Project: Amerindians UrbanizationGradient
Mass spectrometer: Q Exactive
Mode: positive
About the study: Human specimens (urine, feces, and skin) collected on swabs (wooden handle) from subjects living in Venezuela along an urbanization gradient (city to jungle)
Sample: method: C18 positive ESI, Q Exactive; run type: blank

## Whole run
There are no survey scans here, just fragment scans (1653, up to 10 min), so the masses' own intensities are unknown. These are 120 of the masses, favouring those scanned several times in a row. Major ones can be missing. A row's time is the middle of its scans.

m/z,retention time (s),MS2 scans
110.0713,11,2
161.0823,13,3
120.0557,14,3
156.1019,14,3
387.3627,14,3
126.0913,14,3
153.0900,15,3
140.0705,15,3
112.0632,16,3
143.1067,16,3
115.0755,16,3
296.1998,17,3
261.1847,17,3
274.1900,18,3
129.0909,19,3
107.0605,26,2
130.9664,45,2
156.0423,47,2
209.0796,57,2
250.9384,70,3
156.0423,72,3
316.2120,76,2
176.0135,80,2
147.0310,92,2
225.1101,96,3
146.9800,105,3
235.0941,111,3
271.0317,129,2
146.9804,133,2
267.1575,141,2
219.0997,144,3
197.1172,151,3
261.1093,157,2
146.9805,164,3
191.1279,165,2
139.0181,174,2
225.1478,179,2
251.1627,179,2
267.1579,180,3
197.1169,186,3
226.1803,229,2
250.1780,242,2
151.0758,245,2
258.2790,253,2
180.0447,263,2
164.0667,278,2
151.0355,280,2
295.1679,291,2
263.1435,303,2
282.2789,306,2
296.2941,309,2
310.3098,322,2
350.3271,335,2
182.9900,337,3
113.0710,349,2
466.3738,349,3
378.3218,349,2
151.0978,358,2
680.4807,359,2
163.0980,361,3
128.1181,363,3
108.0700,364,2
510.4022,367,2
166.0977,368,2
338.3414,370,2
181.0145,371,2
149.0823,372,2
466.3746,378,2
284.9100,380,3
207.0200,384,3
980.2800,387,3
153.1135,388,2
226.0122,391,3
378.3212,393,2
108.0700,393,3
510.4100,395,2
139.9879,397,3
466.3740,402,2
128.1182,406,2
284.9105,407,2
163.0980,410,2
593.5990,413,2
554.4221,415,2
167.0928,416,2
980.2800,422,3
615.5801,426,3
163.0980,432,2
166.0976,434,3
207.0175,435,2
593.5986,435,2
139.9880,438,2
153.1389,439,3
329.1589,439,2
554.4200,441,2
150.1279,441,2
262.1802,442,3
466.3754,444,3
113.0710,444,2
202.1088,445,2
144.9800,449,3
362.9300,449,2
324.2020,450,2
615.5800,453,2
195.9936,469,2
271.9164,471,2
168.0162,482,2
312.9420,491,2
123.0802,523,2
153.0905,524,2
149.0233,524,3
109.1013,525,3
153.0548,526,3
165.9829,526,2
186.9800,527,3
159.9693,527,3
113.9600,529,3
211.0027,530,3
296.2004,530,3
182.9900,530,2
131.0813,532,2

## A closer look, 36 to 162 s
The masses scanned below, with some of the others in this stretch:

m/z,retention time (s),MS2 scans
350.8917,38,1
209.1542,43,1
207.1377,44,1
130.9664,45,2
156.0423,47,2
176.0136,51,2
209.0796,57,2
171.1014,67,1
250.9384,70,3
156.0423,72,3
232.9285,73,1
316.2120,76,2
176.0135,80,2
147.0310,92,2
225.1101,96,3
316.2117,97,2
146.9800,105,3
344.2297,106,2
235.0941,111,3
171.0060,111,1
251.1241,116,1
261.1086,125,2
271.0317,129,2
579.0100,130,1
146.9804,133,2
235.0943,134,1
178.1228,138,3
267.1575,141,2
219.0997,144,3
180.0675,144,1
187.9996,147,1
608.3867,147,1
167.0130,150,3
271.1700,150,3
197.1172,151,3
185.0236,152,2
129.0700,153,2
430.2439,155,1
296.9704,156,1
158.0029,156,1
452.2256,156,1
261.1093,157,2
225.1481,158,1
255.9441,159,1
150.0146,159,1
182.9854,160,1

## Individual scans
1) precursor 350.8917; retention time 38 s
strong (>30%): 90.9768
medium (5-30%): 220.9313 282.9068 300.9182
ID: Likely inorganic or metal-containing ion.

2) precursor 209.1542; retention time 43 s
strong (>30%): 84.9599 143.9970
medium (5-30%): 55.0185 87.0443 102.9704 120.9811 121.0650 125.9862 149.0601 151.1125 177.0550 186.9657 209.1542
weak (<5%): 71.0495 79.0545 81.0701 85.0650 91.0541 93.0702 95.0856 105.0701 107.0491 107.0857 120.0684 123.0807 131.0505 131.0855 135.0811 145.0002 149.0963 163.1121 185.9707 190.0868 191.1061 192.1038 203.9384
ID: Tentative composition C13H21O2+. This scan alone may not settle the call. Some main peaks are unassigned, so the spectrum may be mixed.

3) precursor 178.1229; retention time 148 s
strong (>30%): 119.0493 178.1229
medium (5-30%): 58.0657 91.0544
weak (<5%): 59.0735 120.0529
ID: The ion is C11H16NO+. Class: Benzene and substituted derivatives.
Peaks:
- 58.0657: C3H8N+
- 91.0544: C7H7+
- 119.0493: C8H7O+
- 178.1229: C11H16NO+ precursor
Structure candidates for C11H16NO [M]+, most likely first:
- (3-formylphenyl)methyl-trimethylazanium, C[N+](C)(C)Cc1cccc(C=O)c1, p=0.31
- (2-formylphenyl)methyl-trimethylazanium, C[N+](C)(C)Cc1ccccc1C=O, p=0.27
- trimethyl(phenacyl)azanium, C[N+](C)(C)CC(=O)c1ccccc1, p=0.16
- (4-formylphenyl)methyl-trimethylazanium, C[N+](C)(C)Cc1ccc(C=O)cc1, p=0.04
- something else, p=0.22

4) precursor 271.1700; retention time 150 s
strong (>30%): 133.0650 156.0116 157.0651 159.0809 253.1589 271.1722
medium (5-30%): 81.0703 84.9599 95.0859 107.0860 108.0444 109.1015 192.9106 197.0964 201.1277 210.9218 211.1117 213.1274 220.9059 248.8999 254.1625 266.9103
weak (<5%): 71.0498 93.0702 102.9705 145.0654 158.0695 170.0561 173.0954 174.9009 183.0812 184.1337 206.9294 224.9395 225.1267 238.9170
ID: Likely formula C18H22O2 ([M+H]+, ion C18H23O2+).
Peaks:
- 71.0498: C4H7O+
- 81.0703: C6H9+
- 93.0702: C7H9+
- 95.0859: C7H11+
- 107.0860: C8H11+
- 109.1015: C8H13+
- 133.0650: C9H9O+
- 145.0654: C10H9O+
- 157.0651: C11H9O+
- 159.0809: C11H11O+
- 173.0954: C12H13O+
- 197.0964: C14H13O+
- 201.1277: C14H17O+
- 211.1117: C15H15O+
- 213.1274: C15H17O+
- 253.1589: C18H21O+
- 271.1722: C18H23O2+ precursor
Structure candidates for C18H22O2 [M+H]+, most likely first:
- Estrone, CC12CCC3c4ccc(O)cc4CCC3C1CCC2=O, p=0.39
- CC12CCC(=O)C1C1CCc3cc(O)ccc3C1CC2, p=0.10
- CC12CCC3c4ccc(O)cc4CCC3C1CC1OC12, p=0.08
- CC12CCC3C4CCc5cc(O)ccc5C4CCC31O2, p=0.05
- CC12CCC3c4ccc(O)cc4CCC3C1CC(=O)C2, p=0.04
- something else, p=0.34

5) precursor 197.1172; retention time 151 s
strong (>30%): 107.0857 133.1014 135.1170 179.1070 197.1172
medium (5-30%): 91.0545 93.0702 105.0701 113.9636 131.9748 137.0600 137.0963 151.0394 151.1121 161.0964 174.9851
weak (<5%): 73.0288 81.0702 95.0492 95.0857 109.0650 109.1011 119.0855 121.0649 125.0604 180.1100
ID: Level 2: Loliolide | C11H16O3 | [M+H]+ | C12=CC(=O)OC1(C)CC(O)CC2(C)C. Belongs to Benzofurans.
Peaks:
- 81.0702: C6H9+
- 91.0545: C7H7+
- 93.0702: C7H9+
- 95.0492: C6H7O+
- 95.0857: C7H11+
- 105.0701: C8H9+
- 107.0857: C8H11+
- 109.0650: C7H9O+
- 109.1011: C8H13+
- 119.0855: C9H11+
- 121.0649: C8H9O+
- 133.1014: C10H13+
- 135.1170: C10H15+
- 137.0600: C8H9O2+
- 137.0963: C9H13O+
- 151.1121: C10H15O+
- 161.0964: C11H13O+
- 179.1070: C11H15O2+
- 197.1172: C11H17O3+ precursor

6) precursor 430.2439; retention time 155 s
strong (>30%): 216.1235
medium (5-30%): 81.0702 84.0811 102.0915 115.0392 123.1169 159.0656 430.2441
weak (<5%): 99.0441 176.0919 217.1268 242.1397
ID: [M+H]+ of C21H35NO8, probably COC(=O)CCC(=O)OCCN1C(C)(C)CC(OC(=O)CCC(=O)OC)CC1(C)C. Class: Carboxylic acids and derivatives.
Peaks:
- 81.0702: C6H9+
- 84.0811: C5H10N+ tetrahydropyridinium (piperidine type)
- 102.0915: C5H12NO+
- 115.0392: C5H7O3+
- 123.1169: C9H15+
- 159.0656: C7H11O4+
- 216.1235: C10H18NO4+
- 430.2441: C21H36NO8+ precursor
Structure candidates for C21H35NO8 [M+H]+, most likely first:
- COC(=O)CCC(=O)OCCN1C(C)(C)CC(OC(=O)CCC(=O)OC)CC1(C)C, p=0.78
- something else, p=0.22

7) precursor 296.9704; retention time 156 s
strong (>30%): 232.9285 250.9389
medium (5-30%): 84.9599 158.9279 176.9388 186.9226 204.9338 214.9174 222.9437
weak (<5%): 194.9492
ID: Likely inorganic or metal-containing ion.

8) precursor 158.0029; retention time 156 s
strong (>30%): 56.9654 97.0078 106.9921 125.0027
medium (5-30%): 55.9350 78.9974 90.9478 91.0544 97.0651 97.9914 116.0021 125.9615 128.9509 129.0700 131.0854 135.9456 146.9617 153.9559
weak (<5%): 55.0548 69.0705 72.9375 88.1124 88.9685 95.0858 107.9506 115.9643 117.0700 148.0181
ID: Unassigned.

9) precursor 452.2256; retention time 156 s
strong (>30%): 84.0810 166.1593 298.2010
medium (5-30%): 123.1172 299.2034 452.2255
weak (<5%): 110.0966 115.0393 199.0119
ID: Appears at about the same time as scan 6, and the two masses fit one molecule, C21H35NO8, as [M+H]+ there and [M+Na]+ here. Tentatively COC(=O)CCC(=O)OCCN1C(C)(C)CC(OC(=O)CCC(=O)OC)CC1(C)C (C21H35NO8, [M+Na]+).
Peaks:
- 84.0810: C5H10N+
- 123.1172: C9H15+
- 166.1593: C11H20N+
- 298.2010: C16H28NO4+
- 452.2255: C21H35NNaO8+ precursor
Structure candidates for C21H35NO8 [M+Na]+, most likely first:
- COC(=O)CCC(=O)OCCN1C(C)(C)CC(OC(=O)CCC(=O)OC)CC1(C)C, p=0.52
- something else, p=0.48

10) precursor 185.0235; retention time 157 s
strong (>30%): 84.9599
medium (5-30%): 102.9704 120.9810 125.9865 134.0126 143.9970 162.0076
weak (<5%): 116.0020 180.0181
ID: Probably not a sample metabolite as such: calcium adduct ion, CaC5H9N2O3+.

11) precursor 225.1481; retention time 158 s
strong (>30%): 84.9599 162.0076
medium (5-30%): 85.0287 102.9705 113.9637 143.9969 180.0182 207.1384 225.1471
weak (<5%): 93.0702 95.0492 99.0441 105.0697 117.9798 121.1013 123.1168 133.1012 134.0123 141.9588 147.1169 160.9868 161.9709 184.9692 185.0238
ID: Tentative composition C13H21O3+. This scan alone may not settle the call. Some main peaks are unassigned, so the spectrum may be mixed.

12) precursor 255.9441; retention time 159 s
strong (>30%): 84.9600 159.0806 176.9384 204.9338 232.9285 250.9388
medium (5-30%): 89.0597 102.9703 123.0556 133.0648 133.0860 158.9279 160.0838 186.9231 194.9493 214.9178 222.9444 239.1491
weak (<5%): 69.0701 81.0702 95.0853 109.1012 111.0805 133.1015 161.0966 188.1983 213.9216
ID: Likely inorganic or metal-containing ion.

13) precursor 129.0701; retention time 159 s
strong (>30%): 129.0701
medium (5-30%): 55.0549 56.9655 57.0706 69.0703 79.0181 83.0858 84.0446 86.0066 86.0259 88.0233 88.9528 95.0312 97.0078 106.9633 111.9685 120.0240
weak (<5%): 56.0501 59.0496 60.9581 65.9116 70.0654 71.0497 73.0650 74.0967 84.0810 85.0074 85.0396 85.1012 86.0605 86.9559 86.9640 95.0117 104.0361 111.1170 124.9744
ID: Tentative composition C10H9+. Some main peaks are unassigned, so the spectrum may be mixed.

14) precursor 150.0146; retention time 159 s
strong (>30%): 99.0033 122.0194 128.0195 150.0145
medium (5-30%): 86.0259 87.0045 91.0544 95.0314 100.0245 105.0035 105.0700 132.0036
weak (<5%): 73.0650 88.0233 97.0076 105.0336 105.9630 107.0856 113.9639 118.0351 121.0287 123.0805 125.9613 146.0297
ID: Neutral losses: H2O to 132.0036, CO to 122.0194.

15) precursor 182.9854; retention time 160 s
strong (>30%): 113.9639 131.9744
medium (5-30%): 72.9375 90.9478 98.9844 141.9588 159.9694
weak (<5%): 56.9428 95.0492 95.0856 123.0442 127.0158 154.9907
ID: Likely inorganic or metal-containing ion.

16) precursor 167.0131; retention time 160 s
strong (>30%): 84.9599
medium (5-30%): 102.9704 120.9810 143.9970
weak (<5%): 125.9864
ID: Likely inorganic or metal-containing ion.

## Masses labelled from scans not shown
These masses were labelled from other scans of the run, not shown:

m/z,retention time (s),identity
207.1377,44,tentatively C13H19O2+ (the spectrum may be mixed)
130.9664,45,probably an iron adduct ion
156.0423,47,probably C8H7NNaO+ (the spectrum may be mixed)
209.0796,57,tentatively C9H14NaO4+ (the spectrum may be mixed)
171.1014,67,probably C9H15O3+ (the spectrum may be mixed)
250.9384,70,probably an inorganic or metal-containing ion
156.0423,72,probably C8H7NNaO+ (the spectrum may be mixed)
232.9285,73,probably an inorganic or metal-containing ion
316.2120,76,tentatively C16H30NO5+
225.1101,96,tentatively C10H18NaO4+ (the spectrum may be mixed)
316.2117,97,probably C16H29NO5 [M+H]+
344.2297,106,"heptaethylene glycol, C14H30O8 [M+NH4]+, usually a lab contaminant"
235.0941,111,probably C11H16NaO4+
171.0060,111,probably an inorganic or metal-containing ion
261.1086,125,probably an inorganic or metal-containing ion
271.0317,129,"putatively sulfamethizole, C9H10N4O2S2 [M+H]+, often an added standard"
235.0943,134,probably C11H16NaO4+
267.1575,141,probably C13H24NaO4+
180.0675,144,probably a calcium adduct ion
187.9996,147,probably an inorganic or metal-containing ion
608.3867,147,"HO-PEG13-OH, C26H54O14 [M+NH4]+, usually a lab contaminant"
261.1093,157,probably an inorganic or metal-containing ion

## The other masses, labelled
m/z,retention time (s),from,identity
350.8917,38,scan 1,probably an inorganic or metal-containing ion
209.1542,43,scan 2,tentatively C13H21O2+ (the spectrum may be mixed)
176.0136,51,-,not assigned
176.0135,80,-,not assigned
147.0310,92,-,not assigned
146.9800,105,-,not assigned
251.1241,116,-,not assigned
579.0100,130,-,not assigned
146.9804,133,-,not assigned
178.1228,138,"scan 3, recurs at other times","C11H16NO+ (perhaps background, or a peak's tail)"
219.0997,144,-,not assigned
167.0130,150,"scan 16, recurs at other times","probably an inorganic or metal-containing ion (perhaps background, or a peak's tail)"
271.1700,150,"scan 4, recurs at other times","probably C18H22O2 [M+H]+ (perhaps background, or a peak's tail)"
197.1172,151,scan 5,"putatively Loliolide, C11H16O3 [M+H]+"
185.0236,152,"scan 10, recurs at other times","probably a calcium adduct ion (perhaps background, or a peak's tail)"
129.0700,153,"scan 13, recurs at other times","tentatively C10H9+ (the spectrum may be mixed) (perhaps background, or a peak's tail)"
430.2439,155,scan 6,"likely COC(=O)CCC(=O)OCCN1C(C)(C)CC(OC(=O)CCC(=O)OC)CC1(C)C, C21H35NO8 [M+H]+, usually a lab contaminant"
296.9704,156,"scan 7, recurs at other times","probably an inorganic or metal-containing ion (perhaps background, or a peak's tail)"
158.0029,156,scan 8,not assigned
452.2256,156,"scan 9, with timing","probably [M+Na]+ of the molecule that gives 430.2439 (C21H35NO8), usually a lab contaminant"
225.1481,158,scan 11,tentatively C13H21O3+ (the spectrum may be mixed)
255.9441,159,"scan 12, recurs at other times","probably an inorganic or metal-containing ion (perhaps background, or a peak's tail)"
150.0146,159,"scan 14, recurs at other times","not assigned (perhaps background, or a peak's tail)"
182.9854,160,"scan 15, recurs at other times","probably an inorganic or metal-containing ion (perhaps background, or a peak's tail)"

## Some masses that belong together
- At 155 s, 2 masses probably come from one molecule, likely COC(=O)CCC(=O)OCCN1C(C)(C)CC(OC(=O)CCC(=O)OC)CC1(C)C (C21H35NO8), usually a lab contaminant: 430.2439 [M+H]+ and 452.2256 [M+Na]+.